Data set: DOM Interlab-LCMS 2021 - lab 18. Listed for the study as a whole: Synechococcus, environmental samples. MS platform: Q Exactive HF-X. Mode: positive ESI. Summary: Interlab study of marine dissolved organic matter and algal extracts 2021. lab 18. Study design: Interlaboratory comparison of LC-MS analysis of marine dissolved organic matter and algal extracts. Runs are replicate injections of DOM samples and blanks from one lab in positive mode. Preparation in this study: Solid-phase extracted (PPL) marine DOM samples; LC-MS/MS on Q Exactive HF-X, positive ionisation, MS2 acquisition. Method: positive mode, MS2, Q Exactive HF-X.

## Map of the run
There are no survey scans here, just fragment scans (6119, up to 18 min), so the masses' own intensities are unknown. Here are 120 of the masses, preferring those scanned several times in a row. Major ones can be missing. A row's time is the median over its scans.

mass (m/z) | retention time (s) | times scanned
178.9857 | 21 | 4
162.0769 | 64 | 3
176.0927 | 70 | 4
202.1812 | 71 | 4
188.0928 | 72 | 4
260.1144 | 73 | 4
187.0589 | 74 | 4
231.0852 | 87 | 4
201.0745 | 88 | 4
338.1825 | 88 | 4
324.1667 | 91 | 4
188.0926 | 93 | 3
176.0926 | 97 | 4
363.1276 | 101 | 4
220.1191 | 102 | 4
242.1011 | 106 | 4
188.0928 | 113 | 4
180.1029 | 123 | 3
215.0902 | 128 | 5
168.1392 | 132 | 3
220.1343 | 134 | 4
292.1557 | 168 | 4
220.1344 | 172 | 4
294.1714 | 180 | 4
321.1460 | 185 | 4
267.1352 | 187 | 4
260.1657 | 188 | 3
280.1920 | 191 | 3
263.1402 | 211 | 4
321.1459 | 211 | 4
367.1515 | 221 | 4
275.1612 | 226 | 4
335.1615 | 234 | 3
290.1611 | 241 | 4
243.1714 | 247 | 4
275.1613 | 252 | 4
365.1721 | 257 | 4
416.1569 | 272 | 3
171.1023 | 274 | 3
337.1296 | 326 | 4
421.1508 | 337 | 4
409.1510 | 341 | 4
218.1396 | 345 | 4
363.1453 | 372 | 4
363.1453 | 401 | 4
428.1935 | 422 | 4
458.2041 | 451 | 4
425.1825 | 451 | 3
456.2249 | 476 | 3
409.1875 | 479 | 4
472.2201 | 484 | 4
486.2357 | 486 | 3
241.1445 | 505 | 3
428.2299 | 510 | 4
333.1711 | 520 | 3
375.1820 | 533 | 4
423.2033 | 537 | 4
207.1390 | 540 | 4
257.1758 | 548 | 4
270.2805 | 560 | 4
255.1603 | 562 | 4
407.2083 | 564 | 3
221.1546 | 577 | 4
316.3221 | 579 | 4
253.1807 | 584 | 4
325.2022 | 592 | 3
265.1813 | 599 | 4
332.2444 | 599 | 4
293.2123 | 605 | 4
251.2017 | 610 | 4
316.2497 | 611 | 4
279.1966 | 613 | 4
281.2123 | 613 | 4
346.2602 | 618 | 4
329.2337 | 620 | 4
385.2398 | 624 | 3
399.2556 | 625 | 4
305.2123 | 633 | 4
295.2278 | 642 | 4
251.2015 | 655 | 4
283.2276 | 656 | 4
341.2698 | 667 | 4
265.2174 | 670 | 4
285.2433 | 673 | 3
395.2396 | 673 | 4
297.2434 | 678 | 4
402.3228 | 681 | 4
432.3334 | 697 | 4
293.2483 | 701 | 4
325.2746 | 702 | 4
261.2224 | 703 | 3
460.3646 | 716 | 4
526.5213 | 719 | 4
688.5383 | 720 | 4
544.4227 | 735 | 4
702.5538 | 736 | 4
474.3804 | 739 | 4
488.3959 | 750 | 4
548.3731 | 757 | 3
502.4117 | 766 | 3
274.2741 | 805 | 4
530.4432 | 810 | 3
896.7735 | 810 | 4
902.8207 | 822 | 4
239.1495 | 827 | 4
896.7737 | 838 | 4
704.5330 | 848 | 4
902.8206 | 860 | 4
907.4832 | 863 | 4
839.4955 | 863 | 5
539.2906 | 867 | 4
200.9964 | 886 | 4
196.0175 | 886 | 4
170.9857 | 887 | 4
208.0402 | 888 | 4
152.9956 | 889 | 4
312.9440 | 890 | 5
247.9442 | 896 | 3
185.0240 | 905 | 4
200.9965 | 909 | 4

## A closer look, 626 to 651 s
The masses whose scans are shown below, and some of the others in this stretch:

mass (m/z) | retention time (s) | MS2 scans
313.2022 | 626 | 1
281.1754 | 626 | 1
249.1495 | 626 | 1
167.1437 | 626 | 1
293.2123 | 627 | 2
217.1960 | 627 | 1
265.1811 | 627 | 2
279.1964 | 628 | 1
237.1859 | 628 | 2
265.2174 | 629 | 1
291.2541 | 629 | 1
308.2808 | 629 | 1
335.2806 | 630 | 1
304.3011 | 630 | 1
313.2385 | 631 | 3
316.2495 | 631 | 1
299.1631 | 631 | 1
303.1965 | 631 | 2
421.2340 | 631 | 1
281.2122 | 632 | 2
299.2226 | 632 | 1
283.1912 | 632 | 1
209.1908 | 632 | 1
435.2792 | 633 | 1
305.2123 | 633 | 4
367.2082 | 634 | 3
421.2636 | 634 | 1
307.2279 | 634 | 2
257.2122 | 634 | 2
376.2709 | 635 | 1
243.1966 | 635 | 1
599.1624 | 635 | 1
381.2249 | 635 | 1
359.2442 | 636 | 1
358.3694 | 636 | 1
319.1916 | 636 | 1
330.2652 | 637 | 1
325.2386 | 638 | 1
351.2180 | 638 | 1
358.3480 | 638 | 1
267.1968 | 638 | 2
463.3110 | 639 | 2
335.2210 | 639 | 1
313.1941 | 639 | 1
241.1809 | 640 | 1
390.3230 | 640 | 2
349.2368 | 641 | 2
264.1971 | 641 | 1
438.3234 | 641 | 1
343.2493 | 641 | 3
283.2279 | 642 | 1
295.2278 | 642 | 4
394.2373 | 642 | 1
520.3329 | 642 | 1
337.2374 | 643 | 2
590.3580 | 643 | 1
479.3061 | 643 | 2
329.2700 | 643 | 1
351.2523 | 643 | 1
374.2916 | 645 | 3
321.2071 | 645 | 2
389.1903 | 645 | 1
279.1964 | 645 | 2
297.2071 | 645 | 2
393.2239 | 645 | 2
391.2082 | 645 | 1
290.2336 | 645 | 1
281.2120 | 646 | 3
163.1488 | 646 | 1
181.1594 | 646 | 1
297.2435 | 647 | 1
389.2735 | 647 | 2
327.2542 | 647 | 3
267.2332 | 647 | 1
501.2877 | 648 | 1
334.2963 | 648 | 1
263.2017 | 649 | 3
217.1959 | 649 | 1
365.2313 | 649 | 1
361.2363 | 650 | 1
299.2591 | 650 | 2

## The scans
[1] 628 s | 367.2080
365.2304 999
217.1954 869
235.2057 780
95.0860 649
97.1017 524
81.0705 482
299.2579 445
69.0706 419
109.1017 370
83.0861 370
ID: By mass alone: 109.1017 C8H13+, 97.1017 C7H13+, 95.0860 C7H11+, 83.0861 C6H11+, 81.0705 C6H9+, 69.0706 C5H9+. No confident formula. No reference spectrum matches.

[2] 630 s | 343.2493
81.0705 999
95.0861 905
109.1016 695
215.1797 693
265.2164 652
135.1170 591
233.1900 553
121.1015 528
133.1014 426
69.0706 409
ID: Ion C19H35O5+, likely [M+H]+ of C19H34O5; structure open.
Peak assignments:
69.0706 = C5H9+
81.0705 = C6H9+
95.0861 = C7H11+
109.1016 = C8H13+
121.1015 = C9H13+
133.1014 = C10H13+
135.1170 = C10H15+
215.1797 = C16H23+
233.1900 = C16H25O+
265.2164 = C17H29O2+ (loss of C2H6O3)

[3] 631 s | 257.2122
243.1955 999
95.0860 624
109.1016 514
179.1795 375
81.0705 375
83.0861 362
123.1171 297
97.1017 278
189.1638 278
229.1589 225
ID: Ion C15H29O3+, likely [M+H]+ of C15H28O3; structure open.
Peak assignments:
81.0705 = C6H9+
83.0861 = C6H11+
95.0860 = C7H11+
97.1017 = C7H13+
109.1016 = C8H13+
123.1171 = C9H15+
179.1795 = C13H23+ (loss of C2H6O3)
189.1638 = C14H21+
243.1955 = C14H27O3+ (loss of CH2)

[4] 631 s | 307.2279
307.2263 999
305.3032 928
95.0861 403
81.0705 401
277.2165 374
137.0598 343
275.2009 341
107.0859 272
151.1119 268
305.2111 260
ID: The ion is C19H31O3+.
Peak assignments:
81.0705 = C6H9+
95.0861 = C7H11+
107.0859 = C8H11+
137.0598 = C8H9O2+
151.1119 = C10H15O+
275.2009 = C18H27O2+ (loss of CH4O)
277.2165 = C18H29O2+ (loss of CH2O)
307.2263 = C19H31O3+ precursor

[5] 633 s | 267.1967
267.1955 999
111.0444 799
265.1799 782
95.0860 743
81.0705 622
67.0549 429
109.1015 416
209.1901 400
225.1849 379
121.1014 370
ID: The ion is C16H27O3+.
Peak assignments:
67.0549 = C5H7+
81.0705 = C6H9+
95.0860 = C7H11+
109.1015 = C8H13+
111.0444 = C6H7O2+
121.1014 = C9H13+
209.1901 = C14H25O+ (loss of C2H2O2)
225.1849 = C14H25O2+ (loss of C2H2O)
267.1955 = C16H27O3+ precursor

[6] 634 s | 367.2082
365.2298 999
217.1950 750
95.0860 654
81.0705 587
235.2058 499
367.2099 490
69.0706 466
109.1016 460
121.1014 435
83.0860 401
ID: By mass alone: 121.1014 C9H13+, 109.1016 C8H13+, 95.0860 C7H11+, 83.0860 C6H11+, 81.0705 C6H9+, 69.0706 C5H9+. No confident formula. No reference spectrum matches.

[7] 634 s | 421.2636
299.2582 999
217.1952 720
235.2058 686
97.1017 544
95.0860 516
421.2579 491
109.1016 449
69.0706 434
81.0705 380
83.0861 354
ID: By mass alone: 109.1016 C8H13+, 97.1017 C7H13+, 95.0860 C7H11+, 83.0861 C6H11+, 81.0705 C6H9+, 69.0706 C5H9+. Formula candidates: C21H41O6S+, score 0.16. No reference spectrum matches.

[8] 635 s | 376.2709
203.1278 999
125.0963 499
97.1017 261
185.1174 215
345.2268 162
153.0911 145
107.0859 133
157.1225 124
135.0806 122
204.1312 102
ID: The ion is C19H38NO6+. Likely class: Fatty Acyls.
Peak assignments:
97.1017 = C7H13+
107.0859 = C8H11+
125.0963 = C8H13O+
135.0806 = C9H11O+
153.0911 = C9H13O2+
157.1225 = C9H17O2+
185.1174 = C10H17O3+
203.1278 = C10H19O4+
345.2268 = C18H33O6+ (loss of CH5N)

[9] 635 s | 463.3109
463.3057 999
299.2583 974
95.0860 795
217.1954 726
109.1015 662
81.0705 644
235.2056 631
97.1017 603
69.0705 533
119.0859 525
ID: By mass alone: 119.0859 C9H11+, 109.1015 C8H13+, 97.1017 C7H13+, 95.0860 C7H11+, 81.0705 C6H9+, 69.0705 C5H9+. Formula candidates: C24H47O6S+, score 0.19. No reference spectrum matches.

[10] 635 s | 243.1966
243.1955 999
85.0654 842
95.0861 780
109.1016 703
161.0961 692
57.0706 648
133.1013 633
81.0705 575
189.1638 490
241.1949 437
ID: The ion is C14H27O3+.
Peak assignments:
57.0706 = C4H9+
81.0705 = C6H9+
85.0654 = C5H9O+
95.0861 = C7H11+
109.1016 = C8H13+
133.1013 = C10H13+
189.1638 = C14H21+ (loss of 3 H2O)
243.1955 = C14H27O3+ precursor

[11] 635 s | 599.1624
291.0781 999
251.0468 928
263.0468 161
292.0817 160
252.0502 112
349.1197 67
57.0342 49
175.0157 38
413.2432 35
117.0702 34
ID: Ion C30H33O9P2+, likely [M+H]+ of C30H32O9P2; structure open.
Structure candidates for C30H32O9P2 [M+H]+, most likely first:
CC(COP(=O)(Oc1ccccc1)Oc1ccccc1)OC(C)COP(=O)(Oc1ccccc1)Oc1ccccc1 0.11
O=P(OCCCOCCCOP(=O)(Oc1ccccc1)Oc1ccccc1)(Oc1ccccc1)Oc1ccccc1 (in silico) 0.06
CC(COCC(C)OP(=O)(Oc1ccccc1)Oc1ccccc1)OP(=O)(Oc1ccccc1)Oc1ccccc1 (in silico) 0.04
other 0.79
Peak assignments:
57.0342 = C3H5O+
251.0468 = C12H12O4P+
263.0468 = C13H12O4P+

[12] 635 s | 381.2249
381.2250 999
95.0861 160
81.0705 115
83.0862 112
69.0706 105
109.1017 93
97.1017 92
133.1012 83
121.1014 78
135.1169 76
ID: Tentative composition C19H34NaO6+. Another ion of the same compound would help confirm this.
Peak assignments:
69.0706 = C5H9+
81.0705 = C6H9+
83.0862 = C6H11+
95.0861 = C7H11+
97.1017 = C7H13+
109.1017 = C8H13+
121.1014 = C9H13+
133.1012 = C10H13+
135.1169 = C10H15+
381.2250 = C19H34NaO6+ precursor

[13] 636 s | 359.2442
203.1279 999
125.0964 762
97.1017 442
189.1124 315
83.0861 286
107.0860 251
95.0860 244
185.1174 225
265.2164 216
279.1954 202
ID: Ion C19H35O6+, likely [M+H]+ of C19H34O6; structure open. Likely class: Fatty Acyls.
Peak assignments:
83.0861 = C6H11+
95.0860 = C7H11+
97.1017 = C7H13+
107.0860 = C8H11+
125.0964 = C8H13O+
185.1174 = C10H17O3+
189.1124 = C9H17O4+
203.1279 = C10H19O4+
265.2164 = C17H29O2+ (loss of C2H6O4)
279.1954 = C17H27O3+

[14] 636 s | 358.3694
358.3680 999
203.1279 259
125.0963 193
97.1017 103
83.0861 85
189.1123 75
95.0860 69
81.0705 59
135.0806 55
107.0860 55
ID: Tentative composition C22H48NO2+. This spectrum alone may not be enough to confirm it.
Peak assignments:
81.0705 = C6H9+
83.0861 = C6H11+
95.0860 = C7H11+
97.1017 = C7H13+
107.0860 = C8H11+
125.0963 = C8H13O+
358.3680 = C22H48NO2+ precursor

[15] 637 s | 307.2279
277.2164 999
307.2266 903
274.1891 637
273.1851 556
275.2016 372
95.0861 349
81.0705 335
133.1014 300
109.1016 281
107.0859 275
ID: Ion C19H31O3+, likely [M+H]+ of C19H30O3; structure open.
Peak assignments:
81.0705 = C6H9+
95.0861 = C7H11+
107.0859 = C8H11+
109.1016 = C8H13+
133.1014 = C10H13+
273.1851 = C18H25O2+
275.2016 = C18H27O2+ (loss of CH4O)
277.2164 = C18H29O2+ (loss of CH2O)
307.2266 = C19H31O3+ precursor

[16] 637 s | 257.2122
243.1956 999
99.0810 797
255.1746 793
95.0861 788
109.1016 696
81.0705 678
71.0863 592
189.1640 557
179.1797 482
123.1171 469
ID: The ion is C15H29O3+.
Peak assignments:
71.0863 = C5H11+
81.0705 = C6H9+
95.0861 = C7H11+
99.0810 = C6H11O+
109.1016 = C8H13+
123.1171 = C9H15+
179.1797 = C13H23+ (loss of C2H6O3)
189.1640 = C14H21+
243.1956 = C14H27O3+ (loss of CH2)

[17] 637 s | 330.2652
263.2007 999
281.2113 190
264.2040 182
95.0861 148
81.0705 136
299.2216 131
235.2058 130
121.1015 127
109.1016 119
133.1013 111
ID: The ion is C18H36NO4+.
Peak assignments:
81.0705 = C6H9+
95.0861 = C7H11+
109.1016 = C8H13+
121.1015 = C9H13+
133.1013 = C10H13+
235.2058 = C16H27O+
263.2007 = C17H27O2+
281.2113 = C17H29O3+
299.2216 = C17H31O4+ (loss of CH5N)

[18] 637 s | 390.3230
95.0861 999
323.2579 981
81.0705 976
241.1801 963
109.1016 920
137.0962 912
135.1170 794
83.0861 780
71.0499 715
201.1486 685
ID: Ion C21H44NO5+, likely [M+NH4]+ of C21H40O5; structure open. A better scan would help confirm this.
Peak assignments:
71.0499 = C4H7O+
81.0705 = C6H9+
83.0861 = C6H11+
95.0861 = C7H11+
109.1016 = C8H13+
135.1170 = C10H15+
137.0962 = C9H13O+
201.1486 = C11H21O3+
323.2579 = C20H35O3+

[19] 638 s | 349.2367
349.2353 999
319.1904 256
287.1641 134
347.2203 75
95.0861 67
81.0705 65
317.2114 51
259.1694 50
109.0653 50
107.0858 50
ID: Tentative composition C19H34NaO4+. A better scan would help confirm this.
Peak assignments:
81.0705 = C6H9+
95.0861 = C7H11+
107.0858 = C8H11+
109.0653 = C7H9O+
319.1904 = C17H28NaO4+ (loss of C2H6)
349.2353 = C19H34NaO4+ precursor

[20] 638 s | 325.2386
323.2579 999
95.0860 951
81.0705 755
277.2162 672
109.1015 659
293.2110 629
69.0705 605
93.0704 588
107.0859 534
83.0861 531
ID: Ion C19H33O4+, likely [M+H]+ of C19H32O4; structure open.
Peak assignments:
69.0705 = C5H9+
81.0705 = C6H9+
83.0861 = C6H11+
93.0704 = C7H9+
95.0860 = C7H11+
107.0859 = C8H11+
109.1015 = C8H13+
277.2162 = C18H29O2+ (loss of CH4O2)
293.2110 = C18H29O3+ (loss of CH4O)

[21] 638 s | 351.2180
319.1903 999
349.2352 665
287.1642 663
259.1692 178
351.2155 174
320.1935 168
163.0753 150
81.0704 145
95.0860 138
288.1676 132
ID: Ion C20H31O5+, likely [M+H]+ of C20H30O5; structure open.
Peak assignments:
81.0704 = C6H9+
95.0860 = C7H11+
163.0753 = C10H11O2+
259.1692 = C17H23O2+ (loss of C3H8O3)
287.1642 = C18H23O3+
319.1903 = C19H27O4+ (loss of CH4O)
351.2155 = C20H31O5+ precursor

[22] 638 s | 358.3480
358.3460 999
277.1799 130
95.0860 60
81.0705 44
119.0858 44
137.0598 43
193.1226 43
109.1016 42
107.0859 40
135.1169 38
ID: By mass alone: 135.1169 C10H15+, 119.0858 C9H11+, 109.1016 C8H13+, 107.0859 C8H11+, 95.0860 C7H11+, 81.0705 C6H9+. No confident formula. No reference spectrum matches.

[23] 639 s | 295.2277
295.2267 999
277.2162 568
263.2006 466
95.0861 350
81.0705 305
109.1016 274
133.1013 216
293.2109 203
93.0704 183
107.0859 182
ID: The ion is C18H31O3+.
Peak assignments:
81.0705 = C6H9+
93.0704 = C7H9+
95.0861 = C7H11+
107.0859 = C8H11+
109.1016 = C8H13+
133.1013 = C10H13+
263.2006 = C17H27O2+ (loss of CH4O)
277.2162 = C18H29O2+ (loss of H2O)
295.2267 = C18H31O3+ precursor

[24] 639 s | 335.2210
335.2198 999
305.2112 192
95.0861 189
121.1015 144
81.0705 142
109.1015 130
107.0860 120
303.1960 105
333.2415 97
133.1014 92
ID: The ion is C18H32NaO4+. Another ion of the same compound would help confirm this.
Peak assignments:
81.0705 = C6H9+
95.0861 = C7H11+
107.0860 = C8H11+
109.1015 = C8H13+
121.1015 = C9H13+
133.1014 = C10H13+
305.2112 = C17H30NaO3+ (loss of CH2O)
335.2198 = C18H32NaO4+ precursor

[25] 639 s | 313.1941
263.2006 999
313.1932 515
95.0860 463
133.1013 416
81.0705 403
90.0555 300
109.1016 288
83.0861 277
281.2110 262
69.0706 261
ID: By mass alone: 133.1013 C10H13+, 109.1016 C8H13+, 95.0860 C7H11+, 90.0555 C3H8NO2+, 83.0861 C6H11+, 81.0705 C6H9+, 69.0706 C5H9+. No confident formula. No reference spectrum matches.

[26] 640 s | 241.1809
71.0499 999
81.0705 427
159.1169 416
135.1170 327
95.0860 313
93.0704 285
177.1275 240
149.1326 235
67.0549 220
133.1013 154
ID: Ion C14H25O3+, likely [M+H]+ of C14H24O3; structure open.
Structure candidates for C14H24O3 [M+H]+, most likely first:
methyl 12-methoxydodeca-9,11-dienoate, COC=CC=CCCCCCCCC(=O)OC 0.21
other 0.79
Peak assignments:
67.0549 = C5H7+
71.0499 = C4H7O+
81.0705 = C6H9+
93.0704 = C7H9+
95.0860 = C7H11+
135.1170 = C10H15+
149.1326 = C11H17+ (loss of C3H8O3)
159.1169 = C12H15+
177.1275 = C12H17O+

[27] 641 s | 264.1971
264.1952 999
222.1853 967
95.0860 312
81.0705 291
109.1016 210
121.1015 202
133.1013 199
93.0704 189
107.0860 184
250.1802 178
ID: The ion is C16H26NO2+.
Peak assignments:
81.0705 = C6H9+
93.0704 = C7H9+
95.0860 = C7H11+
107.0860 = C8H11+
109.1016 = C8H13+
121.1015 = C9H13+
133.1013 = C10H13+
222.1853 = C14H24NO+ (loss of C2H2O)
250.1802 = C15H24NO2+ (loss of CH2)
264.1952 = C16H26NO2+ precursor

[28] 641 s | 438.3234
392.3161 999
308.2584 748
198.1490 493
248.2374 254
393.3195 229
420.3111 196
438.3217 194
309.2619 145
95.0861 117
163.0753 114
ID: Ion C25H44NO5+, likely [M+H]+ of C25H43NO5; structure open.
Peak assignments:
95.0861 = C7H11+
163.0753 = C10H11O2+
198.1490 = C11H20NO2+
248.2374 = C17H30N+
308.2584 = C19H34NO2+
392.3161 = C24H42NO3+ (loss of CH2O2)
420.3111 = C25H42NO4+ (loss of H2O)
438.3217 = C25H44NO5+ precursor

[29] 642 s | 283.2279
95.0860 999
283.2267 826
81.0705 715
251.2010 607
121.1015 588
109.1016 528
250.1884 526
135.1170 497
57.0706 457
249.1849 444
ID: The ion is C17H31O3+.
Peak assignments:
57.0706 = C4H9+
81.0705 = C6H9+
95.0860 = C7H11+
109.1016 = C8H13+
121.1015 = C9H13+
135.1170 = C10H15+
249.1849 = C16H25O2+
251.2010 = C16H27O2+ (loss of CH4O)
283.2267 = C17H31O3+ precursor

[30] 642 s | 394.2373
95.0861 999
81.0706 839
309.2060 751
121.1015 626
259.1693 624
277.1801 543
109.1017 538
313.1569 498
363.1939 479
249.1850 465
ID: Precursor loses CH5N to 363.1939. By mass alone: 121.1015 C9H13+, 109.1017 C8H13+, 95.0861 C7H11+, 81.0706 C6H9+. Formula candidates: C18H37NO6P+, score 0.09. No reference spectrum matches.

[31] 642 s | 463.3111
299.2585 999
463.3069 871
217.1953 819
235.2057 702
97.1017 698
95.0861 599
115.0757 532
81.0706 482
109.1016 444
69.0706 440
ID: By mass alone: 115.0757 C6H11O2+, 109.1016 C8H13+, 97.1017 C7H13+, 95.0861 C7H11+, 81.0706 C6H9+, 69.0706 C5H9+. Formula candidates: C24H47O6S+, score 0.16. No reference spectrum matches.

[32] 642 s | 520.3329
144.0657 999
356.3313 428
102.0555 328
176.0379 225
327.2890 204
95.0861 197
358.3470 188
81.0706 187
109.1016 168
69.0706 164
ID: By mass alone: 144.0657 C6H10NO3+, 109.1016 C8H13+, 102.0555 C4H8NO2+, 95.0861 C7H11+, 81.0706 C6H9+, 69.0706 C5H9+. Formula candidates: C26H50NO7S+, score 0.38. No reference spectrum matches.

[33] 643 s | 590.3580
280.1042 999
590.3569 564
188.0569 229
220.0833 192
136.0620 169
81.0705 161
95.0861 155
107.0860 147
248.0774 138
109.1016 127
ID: By mass alone: 109.1016 C8H13+, 107.0860 C8H11+, 95.0861 C7H11+, 81.0705 C6H9+. No confident formula. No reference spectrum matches.

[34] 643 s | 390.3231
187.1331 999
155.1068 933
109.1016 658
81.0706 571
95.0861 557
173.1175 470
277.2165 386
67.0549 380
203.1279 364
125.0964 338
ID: Ion C21H44NO5+, likely [M+NH4]+ of C21H40O5; structure open. Likely class: Fatty Acyls.
Peak assignments:
67.0549 = C5H7+
81.0706 = C6H9+
95.0861 = C7H11+
109.1016 = C8H13+
125.0964 = C8H13O+
155.1068 = C9H15O2+
173.1175 = C9H17O3+
187.1331 = C10H19O3+
203.1279 = C10H19O4+
277.2165 = C18H29O2+

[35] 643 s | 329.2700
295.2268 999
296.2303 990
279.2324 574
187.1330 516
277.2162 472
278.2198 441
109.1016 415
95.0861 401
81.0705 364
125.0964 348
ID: Tentative composition C19H37O4+.
Peak assignments:
81.0705 = C6H9+
95.0861 = C7H11+
109.1016 = C8H13+
125.0964 = C8H13O+
187.1330 = C10H19O3+
277.2162 = C18H29O2+
279.2324 = C18H31O2+
295.2268 = C18H31O3+

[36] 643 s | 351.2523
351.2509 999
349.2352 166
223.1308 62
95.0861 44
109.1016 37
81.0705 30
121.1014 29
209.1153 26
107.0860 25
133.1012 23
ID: Tentative composition C19H36NaO4+. Another ion of the same compound would help confirm this.
Peak assignments:
81.0705 = C6H9+
95.0861 = C7H11+
107.0860 = C8H11+
109.1016 = C8H13+
121.1014 = C9H13+
133.1012 = C10H13+
209.1153 = C10H18NaO3+
223.1308 = C11H20NaO3+
351.2509 = C19H36NaO4+ precursor

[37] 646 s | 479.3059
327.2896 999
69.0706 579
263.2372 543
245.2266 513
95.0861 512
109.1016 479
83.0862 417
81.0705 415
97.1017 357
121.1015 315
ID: Formula candidates: C24H47O7S+, score 0.74. Top candidate: [M+H]+ of C24H46O7S. If C24H47O7S+: fragments: 327.2896 C20H39O3+, 263.2372 C18H31O+, 245.2266 C18H29+, 121.1015 C9H13+, 109.1016 C8H13+, 97.1017 C7H13+, 95.0861 C7H11+, 83.0862 C6H11+, 81.0705 C6H9+, 69.0706 C5H9+. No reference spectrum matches.

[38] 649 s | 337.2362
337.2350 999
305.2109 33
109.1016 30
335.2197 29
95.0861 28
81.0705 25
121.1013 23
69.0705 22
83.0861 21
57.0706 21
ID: Tentative composition C18H34NaO4+.
Peak assignments:
57.0706 = C4H9+
69.0705 = C5H9+
81.0705 = C6H9+
83.0861 = C6H11+
95.0861 = C7H11+
109.1016 = C8H13+
121.1013 = C9H13+
305.2109 = C17H30NaO3+ (loss of CH4O)
337.2350 = C18H34NaO4+ precursor

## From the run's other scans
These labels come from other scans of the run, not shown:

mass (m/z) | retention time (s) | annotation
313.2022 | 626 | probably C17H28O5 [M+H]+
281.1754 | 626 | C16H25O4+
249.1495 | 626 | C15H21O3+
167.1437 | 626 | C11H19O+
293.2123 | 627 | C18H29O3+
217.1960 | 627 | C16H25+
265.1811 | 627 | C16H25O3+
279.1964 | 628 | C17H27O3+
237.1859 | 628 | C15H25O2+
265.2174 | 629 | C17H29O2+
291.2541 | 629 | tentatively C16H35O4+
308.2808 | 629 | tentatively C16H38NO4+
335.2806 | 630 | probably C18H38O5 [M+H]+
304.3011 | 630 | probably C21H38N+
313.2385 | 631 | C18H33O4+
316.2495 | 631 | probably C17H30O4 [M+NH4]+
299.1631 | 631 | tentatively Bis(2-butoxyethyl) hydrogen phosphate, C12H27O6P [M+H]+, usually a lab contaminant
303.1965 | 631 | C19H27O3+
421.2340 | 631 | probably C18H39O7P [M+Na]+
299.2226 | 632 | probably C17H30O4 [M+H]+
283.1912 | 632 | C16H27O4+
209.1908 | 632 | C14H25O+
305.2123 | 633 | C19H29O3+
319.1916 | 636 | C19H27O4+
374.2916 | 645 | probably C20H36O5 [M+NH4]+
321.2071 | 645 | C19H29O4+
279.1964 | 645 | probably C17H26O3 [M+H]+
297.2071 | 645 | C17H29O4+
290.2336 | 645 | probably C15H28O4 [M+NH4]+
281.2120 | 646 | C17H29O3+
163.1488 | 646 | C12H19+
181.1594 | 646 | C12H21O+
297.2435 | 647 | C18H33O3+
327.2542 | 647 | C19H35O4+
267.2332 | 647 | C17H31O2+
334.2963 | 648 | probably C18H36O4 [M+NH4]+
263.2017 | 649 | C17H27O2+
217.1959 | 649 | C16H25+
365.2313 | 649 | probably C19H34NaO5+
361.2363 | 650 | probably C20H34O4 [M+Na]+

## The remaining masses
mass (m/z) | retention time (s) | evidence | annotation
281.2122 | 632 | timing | probably [M+H-H2O]+ of the molecule that gives 316.2495 (C17H30O4)
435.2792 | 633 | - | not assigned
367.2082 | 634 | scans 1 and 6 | not assigned
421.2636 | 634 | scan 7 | not assigned
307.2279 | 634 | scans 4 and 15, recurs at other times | probably C19H30O3 [M+H]+ (perhaps background, or a peak's tail)
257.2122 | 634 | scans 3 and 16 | probably C15H28O3 [M+H]+
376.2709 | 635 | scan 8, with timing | probably [M+NH4]+ of the molecule that gives 359.2442 (C19H34O6)
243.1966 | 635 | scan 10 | C14H27O3+
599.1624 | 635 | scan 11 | probably C30H32O9P2 [M+H]+
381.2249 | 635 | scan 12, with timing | probably [M+Na]+ of the molecule that gives 359.2442 (C19H34O6)
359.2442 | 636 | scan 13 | probably C19H34O6 [M+H]+
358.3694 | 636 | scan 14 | tentatively C22H48NO2+
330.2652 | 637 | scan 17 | C18H36NO4+
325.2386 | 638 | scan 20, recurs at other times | probably C19H32O4 [M+H]+ (perhaps background, or a peak's tail)
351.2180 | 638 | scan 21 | probably C20H30O5 [M+H]+
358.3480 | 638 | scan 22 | not assigned
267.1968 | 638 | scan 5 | C16H27O3+
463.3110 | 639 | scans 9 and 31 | not assigned
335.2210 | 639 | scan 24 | probably C18H32NaO4+
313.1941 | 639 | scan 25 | not assigned
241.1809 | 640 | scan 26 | probably C14H24O3 [M+H]+
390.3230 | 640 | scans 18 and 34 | probably C21H40O5 [M+NH4]+
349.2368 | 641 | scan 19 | tentatively C19H34NaO4+
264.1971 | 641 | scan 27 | C16H26NO2+
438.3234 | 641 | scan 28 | probably C25H43NO5 [M+H]+
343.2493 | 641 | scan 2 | probably C19H34O5 [M+H]+
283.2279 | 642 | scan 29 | C17H31O3+
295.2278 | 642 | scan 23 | C18H31O3+
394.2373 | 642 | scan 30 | not assigned
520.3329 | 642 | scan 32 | not assigned
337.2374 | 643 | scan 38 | tentatively C18H34NaO4+
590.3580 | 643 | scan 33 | not assigned
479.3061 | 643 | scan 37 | not assigned
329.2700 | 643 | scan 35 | tentatively C19H37O4+
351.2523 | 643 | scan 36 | tentatively C19H36NaO4+
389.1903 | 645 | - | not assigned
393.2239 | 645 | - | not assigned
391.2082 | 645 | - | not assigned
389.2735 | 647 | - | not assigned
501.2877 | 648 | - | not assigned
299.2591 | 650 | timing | probably [M+H-H2O]+ of the molecule that gives 334.2963 (C18H36O4)

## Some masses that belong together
- At 631 s, 2 masses probably come from one molecule, C17H30O4: 316.2495 [M+NH4]+ and 281.2122 [M+H-H2O]+.
- At 636 s, 3 masses probably come from one molecule, C19H34O6: 359.2442 [M+H]+, 381.2249 [M+Na]+ and 376.2709 [M+NH4]+.
- At 648 s, 2 masses probably come from one molecule, C18H36O4: 334.2963 [M+NH4]+ and 299.2591 [M+H-H2O]+.